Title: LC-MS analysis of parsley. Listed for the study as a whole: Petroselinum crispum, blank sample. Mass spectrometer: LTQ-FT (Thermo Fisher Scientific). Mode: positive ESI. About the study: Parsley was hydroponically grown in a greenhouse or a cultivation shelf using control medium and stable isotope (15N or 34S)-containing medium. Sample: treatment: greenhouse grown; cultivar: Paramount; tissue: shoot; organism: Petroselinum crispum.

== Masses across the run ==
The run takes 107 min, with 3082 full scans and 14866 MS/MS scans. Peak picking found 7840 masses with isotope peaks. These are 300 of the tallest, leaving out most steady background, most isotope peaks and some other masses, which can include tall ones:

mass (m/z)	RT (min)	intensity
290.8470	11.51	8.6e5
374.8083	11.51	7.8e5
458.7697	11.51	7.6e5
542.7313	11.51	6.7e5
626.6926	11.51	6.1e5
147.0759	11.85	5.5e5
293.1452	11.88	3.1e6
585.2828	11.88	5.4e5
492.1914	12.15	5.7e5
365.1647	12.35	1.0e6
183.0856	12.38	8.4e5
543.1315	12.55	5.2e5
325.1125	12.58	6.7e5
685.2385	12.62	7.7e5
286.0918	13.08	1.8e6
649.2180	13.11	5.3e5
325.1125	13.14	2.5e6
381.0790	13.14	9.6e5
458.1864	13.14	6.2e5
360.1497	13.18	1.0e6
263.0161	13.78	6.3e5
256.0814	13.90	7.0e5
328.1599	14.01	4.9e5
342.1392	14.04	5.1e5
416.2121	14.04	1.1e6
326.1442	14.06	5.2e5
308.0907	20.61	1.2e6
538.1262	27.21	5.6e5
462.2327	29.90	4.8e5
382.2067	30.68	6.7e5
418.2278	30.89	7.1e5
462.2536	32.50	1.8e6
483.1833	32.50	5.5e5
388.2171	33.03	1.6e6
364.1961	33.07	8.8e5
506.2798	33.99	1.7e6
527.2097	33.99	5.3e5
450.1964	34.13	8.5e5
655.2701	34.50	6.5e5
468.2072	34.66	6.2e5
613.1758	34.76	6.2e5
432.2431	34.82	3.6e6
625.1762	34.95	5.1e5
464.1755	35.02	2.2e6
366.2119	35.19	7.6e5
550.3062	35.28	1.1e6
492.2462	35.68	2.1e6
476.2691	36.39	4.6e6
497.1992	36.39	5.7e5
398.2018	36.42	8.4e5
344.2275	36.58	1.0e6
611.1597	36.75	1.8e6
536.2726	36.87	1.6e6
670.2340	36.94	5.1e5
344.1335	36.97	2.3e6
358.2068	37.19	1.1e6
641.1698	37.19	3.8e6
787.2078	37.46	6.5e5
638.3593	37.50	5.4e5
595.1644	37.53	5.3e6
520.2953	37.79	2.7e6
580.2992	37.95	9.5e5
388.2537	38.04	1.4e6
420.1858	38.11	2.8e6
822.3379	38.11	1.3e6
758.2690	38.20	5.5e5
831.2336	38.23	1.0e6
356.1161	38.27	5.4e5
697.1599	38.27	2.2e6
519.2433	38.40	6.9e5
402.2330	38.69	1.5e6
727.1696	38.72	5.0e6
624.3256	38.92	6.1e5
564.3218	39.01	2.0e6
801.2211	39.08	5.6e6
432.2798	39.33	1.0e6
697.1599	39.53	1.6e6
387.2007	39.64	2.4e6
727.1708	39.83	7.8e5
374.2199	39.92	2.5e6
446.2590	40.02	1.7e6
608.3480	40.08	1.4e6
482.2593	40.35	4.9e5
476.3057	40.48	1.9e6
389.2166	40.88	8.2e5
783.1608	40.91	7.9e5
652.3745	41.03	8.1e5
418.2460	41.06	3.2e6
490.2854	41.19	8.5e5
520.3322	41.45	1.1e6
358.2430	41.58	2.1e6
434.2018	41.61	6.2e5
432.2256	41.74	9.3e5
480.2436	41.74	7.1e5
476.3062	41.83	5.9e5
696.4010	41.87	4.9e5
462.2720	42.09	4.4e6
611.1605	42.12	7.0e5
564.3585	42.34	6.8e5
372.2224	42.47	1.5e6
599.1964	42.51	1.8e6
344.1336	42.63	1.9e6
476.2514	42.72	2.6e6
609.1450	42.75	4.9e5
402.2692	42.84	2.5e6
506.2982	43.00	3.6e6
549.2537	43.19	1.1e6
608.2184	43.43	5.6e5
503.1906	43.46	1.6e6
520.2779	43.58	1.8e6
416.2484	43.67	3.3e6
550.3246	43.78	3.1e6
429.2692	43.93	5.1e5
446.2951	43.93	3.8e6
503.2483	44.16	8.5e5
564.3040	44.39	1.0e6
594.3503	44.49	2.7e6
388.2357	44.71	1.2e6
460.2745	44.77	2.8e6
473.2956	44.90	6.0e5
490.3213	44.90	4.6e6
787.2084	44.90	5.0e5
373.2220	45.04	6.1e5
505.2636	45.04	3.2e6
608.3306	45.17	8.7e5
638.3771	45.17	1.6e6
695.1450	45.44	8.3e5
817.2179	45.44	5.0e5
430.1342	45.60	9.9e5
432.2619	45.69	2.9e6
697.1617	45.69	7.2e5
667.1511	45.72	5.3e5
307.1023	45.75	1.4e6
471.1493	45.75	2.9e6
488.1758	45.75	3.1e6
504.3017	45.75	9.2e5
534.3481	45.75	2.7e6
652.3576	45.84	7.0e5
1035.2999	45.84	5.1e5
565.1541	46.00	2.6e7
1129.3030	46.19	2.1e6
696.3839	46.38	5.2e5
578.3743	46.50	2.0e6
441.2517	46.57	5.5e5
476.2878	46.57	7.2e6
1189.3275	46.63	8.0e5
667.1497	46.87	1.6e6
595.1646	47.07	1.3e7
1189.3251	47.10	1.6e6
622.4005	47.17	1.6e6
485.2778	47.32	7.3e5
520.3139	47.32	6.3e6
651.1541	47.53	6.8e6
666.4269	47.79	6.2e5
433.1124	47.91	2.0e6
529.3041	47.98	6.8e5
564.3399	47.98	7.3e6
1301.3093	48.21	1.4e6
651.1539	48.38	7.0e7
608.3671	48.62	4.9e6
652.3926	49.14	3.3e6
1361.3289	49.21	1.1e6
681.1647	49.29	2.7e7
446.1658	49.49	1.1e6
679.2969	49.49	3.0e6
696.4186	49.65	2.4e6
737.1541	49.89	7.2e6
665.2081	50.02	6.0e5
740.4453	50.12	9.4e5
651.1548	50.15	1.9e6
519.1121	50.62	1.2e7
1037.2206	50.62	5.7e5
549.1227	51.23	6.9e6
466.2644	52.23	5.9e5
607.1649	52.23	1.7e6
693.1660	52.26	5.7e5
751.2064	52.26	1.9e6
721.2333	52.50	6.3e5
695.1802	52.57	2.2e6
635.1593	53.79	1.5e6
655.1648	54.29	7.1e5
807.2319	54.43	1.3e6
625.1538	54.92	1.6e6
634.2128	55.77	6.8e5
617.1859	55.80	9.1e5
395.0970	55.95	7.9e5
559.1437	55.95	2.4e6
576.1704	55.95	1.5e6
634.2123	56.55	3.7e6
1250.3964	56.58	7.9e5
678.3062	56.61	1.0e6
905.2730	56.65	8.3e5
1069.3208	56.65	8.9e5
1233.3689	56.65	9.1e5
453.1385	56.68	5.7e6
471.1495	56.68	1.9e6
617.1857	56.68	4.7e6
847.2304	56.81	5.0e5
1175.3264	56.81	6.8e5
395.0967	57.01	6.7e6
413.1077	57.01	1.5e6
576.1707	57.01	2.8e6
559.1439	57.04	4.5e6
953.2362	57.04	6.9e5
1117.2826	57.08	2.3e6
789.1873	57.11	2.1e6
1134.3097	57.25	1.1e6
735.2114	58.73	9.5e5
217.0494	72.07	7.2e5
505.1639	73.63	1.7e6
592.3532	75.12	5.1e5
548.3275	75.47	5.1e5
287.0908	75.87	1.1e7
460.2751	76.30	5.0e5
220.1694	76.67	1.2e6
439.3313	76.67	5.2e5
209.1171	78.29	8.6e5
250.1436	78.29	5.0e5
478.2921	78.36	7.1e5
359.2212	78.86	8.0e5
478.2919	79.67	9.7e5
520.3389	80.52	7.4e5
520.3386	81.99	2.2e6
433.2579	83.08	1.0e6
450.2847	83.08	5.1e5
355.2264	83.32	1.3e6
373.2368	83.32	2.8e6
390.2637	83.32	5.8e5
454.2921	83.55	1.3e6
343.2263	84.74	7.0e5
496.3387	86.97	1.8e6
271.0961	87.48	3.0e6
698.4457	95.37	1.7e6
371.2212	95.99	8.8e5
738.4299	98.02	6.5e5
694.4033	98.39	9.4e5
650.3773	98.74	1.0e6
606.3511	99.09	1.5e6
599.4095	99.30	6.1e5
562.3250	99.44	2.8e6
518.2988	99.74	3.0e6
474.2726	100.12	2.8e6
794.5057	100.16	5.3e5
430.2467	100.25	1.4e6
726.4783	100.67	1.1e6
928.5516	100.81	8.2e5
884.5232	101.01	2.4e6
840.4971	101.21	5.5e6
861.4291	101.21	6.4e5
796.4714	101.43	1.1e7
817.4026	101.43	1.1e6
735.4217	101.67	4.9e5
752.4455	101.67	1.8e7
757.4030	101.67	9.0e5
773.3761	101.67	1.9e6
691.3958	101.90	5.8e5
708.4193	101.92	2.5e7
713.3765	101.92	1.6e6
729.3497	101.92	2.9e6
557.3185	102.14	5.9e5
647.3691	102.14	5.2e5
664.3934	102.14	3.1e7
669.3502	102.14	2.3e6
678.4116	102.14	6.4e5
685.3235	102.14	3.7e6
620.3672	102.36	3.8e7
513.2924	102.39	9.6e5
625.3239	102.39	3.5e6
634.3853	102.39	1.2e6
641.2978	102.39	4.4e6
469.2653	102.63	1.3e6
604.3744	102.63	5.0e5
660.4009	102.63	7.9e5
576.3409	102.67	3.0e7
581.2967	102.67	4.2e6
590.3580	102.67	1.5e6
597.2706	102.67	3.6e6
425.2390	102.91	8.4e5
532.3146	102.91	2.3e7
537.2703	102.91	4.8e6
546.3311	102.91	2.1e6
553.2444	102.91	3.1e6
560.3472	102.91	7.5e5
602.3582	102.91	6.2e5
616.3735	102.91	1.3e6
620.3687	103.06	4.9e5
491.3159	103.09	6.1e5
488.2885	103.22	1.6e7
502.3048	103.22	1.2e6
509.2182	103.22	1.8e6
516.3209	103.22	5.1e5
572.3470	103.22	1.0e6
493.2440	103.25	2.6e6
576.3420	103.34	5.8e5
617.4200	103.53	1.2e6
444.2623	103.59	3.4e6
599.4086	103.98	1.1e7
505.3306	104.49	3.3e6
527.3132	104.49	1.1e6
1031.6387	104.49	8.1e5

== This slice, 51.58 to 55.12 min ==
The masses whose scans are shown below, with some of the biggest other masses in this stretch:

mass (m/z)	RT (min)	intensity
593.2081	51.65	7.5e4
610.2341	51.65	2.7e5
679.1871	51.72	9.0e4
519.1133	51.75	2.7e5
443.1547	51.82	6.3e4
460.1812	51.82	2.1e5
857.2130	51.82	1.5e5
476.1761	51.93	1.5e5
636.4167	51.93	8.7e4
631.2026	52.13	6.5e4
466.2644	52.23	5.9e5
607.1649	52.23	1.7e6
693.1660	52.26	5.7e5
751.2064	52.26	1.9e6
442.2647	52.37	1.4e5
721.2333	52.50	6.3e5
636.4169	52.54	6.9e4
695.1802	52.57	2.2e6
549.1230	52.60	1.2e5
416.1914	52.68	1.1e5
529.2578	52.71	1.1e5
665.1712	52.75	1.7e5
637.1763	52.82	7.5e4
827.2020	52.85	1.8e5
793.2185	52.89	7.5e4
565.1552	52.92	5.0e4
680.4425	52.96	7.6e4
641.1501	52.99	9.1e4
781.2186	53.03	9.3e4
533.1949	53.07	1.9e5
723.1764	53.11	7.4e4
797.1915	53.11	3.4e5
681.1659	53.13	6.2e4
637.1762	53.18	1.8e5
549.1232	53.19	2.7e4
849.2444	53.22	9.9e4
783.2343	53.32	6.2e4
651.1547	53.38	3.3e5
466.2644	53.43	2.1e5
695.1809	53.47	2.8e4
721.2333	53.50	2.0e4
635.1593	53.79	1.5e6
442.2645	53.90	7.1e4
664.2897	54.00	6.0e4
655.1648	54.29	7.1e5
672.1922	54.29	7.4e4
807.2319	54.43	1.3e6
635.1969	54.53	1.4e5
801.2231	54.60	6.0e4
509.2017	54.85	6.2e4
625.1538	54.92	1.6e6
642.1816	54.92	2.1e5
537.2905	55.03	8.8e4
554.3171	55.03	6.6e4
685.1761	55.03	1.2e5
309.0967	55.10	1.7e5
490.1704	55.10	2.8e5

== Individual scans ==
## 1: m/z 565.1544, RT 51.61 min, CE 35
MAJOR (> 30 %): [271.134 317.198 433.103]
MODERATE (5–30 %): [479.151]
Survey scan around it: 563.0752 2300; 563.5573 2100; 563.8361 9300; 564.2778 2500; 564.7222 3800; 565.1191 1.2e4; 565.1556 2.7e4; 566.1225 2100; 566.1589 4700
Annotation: Best ion formula, uncertain: C26H29O14+. A better scan would help confirm this. Some main peaks are unassigned, so the spectrum may be mixed.

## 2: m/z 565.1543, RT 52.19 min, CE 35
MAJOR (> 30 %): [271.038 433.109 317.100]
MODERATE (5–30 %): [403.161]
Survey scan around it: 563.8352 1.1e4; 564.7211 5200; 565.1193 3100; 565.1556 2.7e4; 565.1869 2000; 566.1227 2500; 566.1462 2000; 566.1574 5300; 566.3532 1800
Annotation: Formula candidates: C20H30N4O13P+, score 0.29.

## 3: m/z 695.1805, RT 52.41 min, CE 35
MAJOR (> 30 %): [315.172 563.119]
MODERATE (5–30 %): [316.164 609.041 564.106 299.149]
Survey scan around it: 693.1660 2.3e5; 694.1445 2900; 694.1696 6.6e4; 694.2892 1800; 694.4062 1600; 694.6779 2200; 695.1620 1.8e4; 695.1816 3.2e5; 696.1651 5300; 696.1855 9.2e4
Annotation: Formula candidates: C42H29F2N2O4S+, score 0.23; C39H30F3N2O5S+, score 0.23; C25H36N4O17P+, score 0.14.

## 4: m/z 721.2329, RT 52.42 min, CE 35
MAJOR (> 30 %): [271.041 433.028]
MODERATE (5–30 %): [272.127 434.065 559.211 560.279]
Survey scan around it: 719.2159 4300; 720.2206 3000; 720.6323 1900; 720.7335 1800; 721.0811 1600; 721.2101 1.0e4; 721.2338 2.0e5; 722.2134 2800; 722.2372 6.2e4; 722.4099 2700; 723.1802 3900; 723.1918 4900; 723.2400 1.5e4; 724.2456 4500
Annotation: Formula candidates: C28H42N4O16P+, score 0.11.

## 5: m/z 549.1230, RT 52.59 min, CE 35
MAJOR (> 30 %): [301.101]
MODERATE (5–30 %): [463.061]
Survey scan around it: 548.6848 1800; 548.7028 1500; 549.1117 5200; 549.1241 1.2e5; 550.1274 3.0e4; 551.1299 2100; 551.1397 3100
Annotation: The ion is C25H25O14+. A better scan would help confirm this. Estimated probability 0.91.
Peak assignments: 301.101 C24H13+
Chance of each structure: Peonidin 3-(6''-malonyl-glucoside), COc1cc(-c2[o+]c3cc(O)cc(O)c3cc2OC2OC(COC(=O)CC(=O)O)C(O)C(O)C2O)ccc1O as [M]+, p=0.15 | Chrysoeriol 7-O-(6''-malonyl-glucoside), COc1cc(-c2cc(=O)c3c(O)cc(OC4OC(COC(=O)CC(=O)O)C(O)C(O)C4O)cc3o2)ccc1O as [M+H]+, p=0.07 | COc1c(OC2OC(COC(=O)CC(=O)O)C(O)C(O)C2O)cc2occ(-c3ccc(O)cc3)c(=O)c2c1O as [M+H]+, p=0.06 | COc1c(OC2OC(COC(=O)CC(=O)O)C(O)C(O)C2O)cc2oc(-c3ccc(O)cc3)cc(=O)c2c1O as [M+H]+, p=0.06 | something else, p=0.66

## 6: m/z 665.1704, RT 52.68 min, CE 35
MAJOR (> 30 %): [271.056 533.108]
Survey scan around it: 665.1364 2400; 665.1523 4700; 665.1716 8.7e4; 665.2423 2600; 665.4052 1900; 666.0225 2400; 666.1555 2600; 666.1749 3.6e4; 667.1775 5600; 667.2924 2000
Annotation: Formula candidates: C24H34N4O16P+, score 0.10.

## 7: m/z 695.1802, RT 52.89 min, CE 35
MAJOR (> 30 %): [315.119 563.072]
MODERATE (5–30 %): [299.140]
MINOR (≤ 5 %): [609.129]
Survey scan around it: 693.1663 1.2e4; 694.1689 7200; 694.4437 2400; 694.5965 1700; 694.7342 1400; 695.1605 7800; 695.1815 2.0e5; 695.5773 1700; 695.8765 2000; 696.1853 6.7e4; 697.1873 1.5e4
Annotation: Formula candidates: C25H36N4O17P+, score 0.13.

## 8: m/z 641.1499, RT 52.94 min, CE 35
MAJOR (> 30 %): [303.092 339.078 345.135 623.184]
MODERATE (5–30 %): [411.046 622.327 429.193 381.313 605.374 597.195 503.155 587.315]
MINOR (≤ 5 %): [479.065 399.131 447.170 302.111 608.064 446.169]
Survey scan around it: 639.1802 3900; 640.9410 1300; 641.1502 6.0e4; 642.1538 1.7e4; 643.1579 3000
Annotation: Best ion formula, uncertain: C31H29O15+.

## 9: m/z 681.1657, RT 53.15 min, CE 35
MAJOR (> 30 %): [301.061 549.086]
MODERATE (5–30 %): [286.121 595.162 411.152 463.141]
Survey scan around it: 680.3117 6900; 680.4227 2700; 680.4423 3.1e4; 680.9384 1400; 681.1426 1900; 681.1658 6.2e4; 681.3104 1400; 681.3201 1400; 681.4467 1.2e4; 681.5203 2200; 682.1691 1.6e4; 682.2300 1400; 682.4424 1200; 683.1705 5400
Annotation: Formula candidates: C22H39N2O18P2+, score 0.34.

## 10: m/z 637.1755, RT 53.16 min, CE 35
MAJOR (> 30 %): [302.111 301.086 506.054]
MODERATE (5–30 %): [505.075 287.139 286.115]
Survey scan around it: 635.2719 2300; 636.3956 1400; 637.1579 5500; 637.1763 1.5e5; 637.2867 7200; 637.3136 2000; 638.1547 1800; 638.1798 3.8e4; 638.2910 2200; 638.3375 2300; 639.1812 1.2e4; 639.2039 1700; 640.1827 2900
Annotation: Best ion formula, uncertain: C29H33O16+. A better scan would help confirm this.

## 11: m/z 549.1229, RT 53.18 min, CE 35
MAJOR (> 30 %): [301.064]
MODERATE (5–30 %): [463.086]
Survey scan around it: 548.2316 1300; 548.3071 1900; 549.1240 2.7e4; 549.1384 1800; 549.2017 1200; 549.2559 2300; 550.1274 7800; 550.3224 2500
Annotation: Best ion formula, uncertain: C25H25O14+. Estimated probability 0.60.
Peak assignments: 463.086 C21H19O12+
Chance of each structure: Peonidin 3-(6''-malonyl-glucoside), COc1cc(-c2[o+]c3cc(O)cc(O)c3cc2OC2OC(COC(=O)CC(=O)O)C(O)C(O)C2O)ccc1O as [M]+, p=0.16 | COc1c(OC2OC(COC(=O)CC(=O)O)C(O)C(O)C2O)cc2oc(-c3ccc(O)cc3)cc(=O)c2c1O as [M+H]+, p=0.04 | Luteolin 4'-methyl ether 7-(6''-malonylglucoside), COc1ccc(-c2cc(=O)c3c(O)cc(OC4OC(COC(=O)CC(=O)O)C(O)C(O)C4O)cc3o2)cc1O as [M+H]+, p=0.03 | COc1c(OC2OC(COC(=O)CC(=O)O)C(O)C(O)C2O)cc2occ(-c3ccc(O)cc3)c(=O)c2c1O as [M+H]+, p=0.03 | something else, p=0.74

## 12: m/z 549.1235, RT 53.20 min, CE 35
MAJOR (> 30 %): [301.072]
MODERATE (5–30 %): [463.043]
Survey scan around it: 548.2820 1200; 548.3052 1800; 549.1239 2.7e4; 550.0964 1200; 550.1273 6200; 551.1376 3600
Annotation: Best ion formula, uncertain: C25H25O14+. Estimated probability 0.85.
Peak assignments: 301.072 C16H13O6+
Chance of each structure: Peonidin 3-(6''-malonyl-glucoside), COc1cc(-c2[o+]c3cc(O)cc(O)c3cc2OC2OC(COC(=O)CC(=O)O)C(O)C(O)C2O)ccc1O as [M]+, p=0.17 | COc1c(OC2OC(COC(=O)CC(=O)O)C(O)C(O)C2O)cc2oc(-c3ccc(O)cc3)cc(=O)c2c1O as [M+H]+, p=0.07 | Luteolin 4'-methyl ether 7-(6''-malonylglucoside), COc1ccc(-c2cc(=O)c3c(O)cc(OC4OC(COC(=O)CC(=O)O)C(O)C(O)C4O)cc3o2)cc1O as [M+H]+, p=0.05 | Chrysoeriol 7-O-(6''-malonyl-glucoside), COc1cc(-c2cc(=O)c3c(O)cc(OC4OC(COC(=O)CC(=O)O)C(O)C(O)C4O)cc3o2)ccc1O as [M+H]+, p=0.05 | something else, p=0.66

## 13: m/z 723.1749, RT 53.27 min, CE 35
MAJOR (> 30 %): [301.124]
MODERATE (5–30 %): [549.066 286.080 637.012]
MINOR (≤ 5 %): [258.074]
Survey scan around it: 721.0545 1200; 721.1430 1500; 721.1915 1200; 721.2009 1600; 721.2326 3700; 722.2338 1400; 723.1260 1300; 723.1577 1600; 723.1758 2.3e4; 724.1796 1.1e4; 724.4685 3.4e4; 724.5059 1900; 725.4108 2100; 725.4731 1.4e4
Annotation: Formula candidates: C26H36N4O18P+, score 0.11.

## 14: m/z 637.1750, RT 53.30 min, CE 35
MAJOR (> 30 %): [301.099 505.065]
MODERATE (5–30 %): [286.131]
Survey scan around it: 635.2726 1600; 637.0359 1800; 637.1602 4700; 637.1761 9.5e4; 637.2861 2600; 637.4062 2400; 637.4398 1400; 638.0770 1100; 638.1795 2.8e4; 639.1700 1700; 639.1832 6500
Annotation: Best ion formula, uncertain: C29H33O16+. A better scan would help confirm this.

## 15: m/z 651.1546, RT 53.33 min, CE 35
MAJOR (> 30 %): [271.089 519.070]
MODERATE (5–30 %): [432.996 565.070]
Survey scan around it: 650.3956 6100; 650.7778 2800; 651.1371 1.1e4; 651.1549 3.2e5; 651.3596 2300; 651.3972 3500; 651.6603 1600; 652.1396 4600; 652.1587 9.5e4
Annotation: The ion is C29H31O17+. A better scan would help confirm this. Some main peaks are unassigned, so the spectrum may be mixed.

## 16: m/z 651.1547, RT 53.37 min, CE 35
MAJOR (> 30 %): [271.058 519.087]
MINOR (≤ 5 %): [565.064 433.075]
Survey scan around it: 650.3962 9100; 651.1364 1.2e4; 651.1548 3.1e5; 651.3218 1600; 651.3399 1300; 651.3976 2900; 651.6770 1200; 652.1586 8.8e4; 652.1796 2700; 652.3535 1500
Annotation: The ion is C29H31O17+. A better scan would help confirm this.

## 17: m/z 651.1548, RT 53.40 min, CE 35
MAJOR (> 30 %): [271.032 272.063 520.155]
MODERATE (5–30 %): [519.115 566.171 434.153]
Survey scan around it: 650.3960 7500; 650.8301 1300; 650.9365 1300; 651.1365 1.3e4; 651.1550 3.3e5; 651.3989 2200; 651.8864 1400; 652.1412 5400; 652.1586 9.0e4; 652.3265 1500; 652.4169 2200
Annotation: The ion is C29H31O17+. A better scan would help confirm this. Estimated probability 0.98.
Peak assignments: 520.155 C25H28O12+• | 519.115 C24H23O13+

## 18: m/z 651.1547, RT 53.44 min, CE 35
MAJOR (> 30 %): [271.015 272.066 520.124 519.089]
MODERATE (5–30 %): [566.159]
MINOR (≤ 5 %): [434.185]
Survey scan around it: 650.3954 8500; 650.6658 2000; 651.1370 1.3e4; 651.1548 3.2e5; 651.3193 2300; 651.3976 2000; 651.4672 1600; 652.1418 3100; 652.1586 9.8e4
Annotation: The ion is C29H31O17+. A better scan would help confirm this.

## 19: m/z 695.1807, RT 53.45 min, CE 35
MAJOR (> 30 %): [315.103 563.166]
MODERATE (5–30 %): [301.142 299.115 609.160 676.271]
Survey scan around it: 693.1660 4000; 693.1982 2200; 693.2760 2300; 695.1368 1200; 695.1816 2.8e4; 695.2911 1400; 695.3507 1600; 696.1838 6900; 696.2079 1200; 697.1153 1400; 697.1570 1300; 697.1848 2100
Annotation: Formula candidates: C25H36N4O17P+, score 0.15.

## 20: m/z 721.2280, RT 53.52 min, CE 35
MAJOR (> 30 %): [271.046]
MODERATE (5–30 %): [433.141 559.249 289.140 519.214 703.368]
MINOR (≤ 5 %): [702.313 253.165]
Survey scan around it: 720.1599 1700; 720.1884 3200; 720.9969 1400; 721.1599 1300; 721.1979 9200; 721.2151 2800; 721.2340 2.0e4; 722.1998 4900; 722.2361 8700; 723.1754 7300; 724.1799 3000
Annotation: Formula candidates: C29H41N2O19+, score 0.19.

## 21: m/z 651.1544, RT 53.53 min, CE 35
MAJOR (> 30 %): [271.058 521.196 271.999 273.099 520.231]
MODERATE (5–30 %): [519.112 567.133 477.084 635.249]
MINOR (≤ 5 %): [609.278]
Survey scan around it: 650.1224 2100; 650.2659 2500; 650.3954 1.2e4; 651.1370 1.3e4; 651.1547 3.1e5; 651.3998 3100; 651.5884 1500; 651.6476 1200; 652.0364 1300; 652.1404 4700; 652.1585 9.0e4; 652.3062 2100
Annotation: The ion is C29H31O17+. A better scan would help confirm this.

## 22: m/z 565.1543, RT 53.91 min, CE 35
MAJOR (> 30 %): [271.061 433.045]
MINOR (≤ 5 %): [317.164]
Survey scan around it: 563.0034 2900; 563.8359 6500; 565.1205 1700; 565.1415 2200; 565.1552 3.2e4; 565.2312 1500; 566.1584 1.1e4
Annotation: The ion is C26H29O14+. Estimated probability 1.00.
Peak assignments: 271.061 C15H11O5+
Chance of each structure: Apiin, O=c1cc(-c2ccc(O)cc2)oc2cc(OC3OC(CO)C(O)C(O)C3OC3OCC(O)(CO)C3O)cc(O)c12 as [M+H]+, p=0.26 | Pelargonidin 3-lathyroside, OCC1OC(Oc2cc3c(O)cc(O)cc3[o+]c2-c2ccc(O)cc2)C(OC2OCC(O)C(O)C2O)C(O)C1O as [M]+, p=0.05 | something else, p=0.69

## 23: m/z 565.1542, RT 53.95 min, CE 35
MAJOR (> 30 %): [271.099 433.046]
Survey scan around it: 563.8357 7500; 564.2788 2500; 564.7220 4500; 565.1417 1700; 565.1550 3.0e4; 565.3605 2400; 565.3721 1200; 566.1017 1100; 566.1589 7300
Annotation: The ion is C26H29O14+. A better scan would help confirm this. Some main peaks are unassigned, so the spectrum may be mixed.

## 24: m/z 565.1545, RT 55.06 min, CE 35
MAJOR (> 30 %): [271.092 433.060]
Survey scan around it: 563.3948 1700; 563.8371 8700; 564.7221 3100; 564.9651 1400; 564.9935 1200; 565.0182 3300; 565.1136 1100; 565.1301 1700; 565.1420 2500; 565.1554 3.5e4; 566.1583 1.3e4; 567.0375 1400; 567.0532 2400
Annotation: Best ion formula, uncertain: C26H29O14+. A better scan would help confirm this. Some main peaks are unassigned, so the spectrum may be mixed.

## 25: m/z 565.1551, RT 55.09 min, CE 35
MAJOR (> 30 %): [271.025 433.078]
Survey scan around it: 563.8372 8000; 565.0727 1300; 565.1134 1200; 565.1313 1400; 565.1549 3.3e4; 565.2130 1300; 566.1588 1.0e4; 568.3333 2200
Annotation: Best ion formula, uncertain: C26H29O14+. Estimated probability 0.90.
Peak assignments: 433.078 C20H17O11+
Chance of each structure for C26H28O14 [M+H]+: O=c1c(OC2OC(CO)CC(OC3OCC(O)C(O)C3O)C2O)c(-c2ccc(O)cc2)oc2cc(O)cc(O)c12, p=0.04 | Schaftoside, O=c1cc(-c2ccc(O)cc2)oc2c(C3OCC(O)C(O)C3O)c(O)c(C3OC(CO)C(O)C(O)C3O)c(O)c12, p=0.04 | Apiin, O=c1cc(-c2ccc(O)cc2)oc2cc(OC3OC(CO)C(O)C(O)C3OC3OCC(O)(CO)C3O)cc(O)c12, p=0.03 | something else, p=0.89

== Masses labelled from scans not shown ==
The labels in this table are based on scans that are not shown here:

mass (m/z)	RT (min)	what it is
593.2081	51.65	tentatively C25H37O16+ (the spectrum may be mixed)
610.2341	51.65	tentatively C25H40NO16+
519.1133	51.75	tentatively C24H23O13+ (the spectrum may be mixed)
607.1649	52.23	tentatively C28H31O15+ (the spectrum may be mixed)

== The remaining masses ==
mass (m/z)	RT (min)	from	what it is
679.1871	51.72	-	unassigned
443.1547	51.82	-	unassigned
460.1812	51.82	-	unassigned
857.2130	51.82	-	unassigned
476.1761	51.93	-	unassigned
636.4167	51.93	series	probably an ethoxylated polymer, one of a series with steps of C2H4O
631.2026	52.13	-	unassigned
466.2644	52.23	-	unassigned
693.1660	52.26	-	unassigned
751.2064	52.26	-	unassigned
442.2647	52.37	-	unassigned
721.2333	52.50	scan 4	unassigned
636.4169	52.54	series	probably an ethoxylated polymer, one of a series with steps of C2H4O
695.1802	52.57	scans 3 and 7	unassigned
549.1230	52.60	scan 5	probably C25H25O14+
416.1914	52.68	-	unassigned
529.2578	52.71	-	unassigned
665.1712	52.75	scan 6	unassigned
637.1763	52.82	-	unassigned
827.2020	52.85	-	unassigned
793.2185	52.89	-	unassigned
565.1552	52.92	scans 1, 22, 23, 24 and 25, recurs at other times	tentatively C26H29O14+ (the spectrum may be mixed) (perhaps background, or a peak's tail)
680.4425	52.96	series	probably an ethoxylated polymer, one of a series with steps of C2H4O
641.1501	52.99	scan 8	tentatively C31H29O15+
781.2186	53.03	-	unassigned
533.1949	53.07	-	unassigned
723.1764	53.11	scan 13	unassigned
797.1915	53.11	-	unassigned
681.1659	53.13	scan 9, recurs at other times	unassigned (perhaps background, or a peak's tail)
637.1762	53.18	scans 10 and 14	tentatively C29H33O16+
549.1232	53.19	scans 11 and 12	tentatively C25H25O14+
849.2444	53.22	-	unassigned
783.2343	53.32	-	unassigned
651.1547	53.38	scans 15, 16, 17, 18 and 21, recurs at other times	probably C29H31O17+ (the spectrum may be mixed) (perhaps background, or a peak's tail)
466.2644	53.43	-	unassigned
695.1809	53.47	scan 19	unassigned
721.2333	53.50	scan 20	unassigned
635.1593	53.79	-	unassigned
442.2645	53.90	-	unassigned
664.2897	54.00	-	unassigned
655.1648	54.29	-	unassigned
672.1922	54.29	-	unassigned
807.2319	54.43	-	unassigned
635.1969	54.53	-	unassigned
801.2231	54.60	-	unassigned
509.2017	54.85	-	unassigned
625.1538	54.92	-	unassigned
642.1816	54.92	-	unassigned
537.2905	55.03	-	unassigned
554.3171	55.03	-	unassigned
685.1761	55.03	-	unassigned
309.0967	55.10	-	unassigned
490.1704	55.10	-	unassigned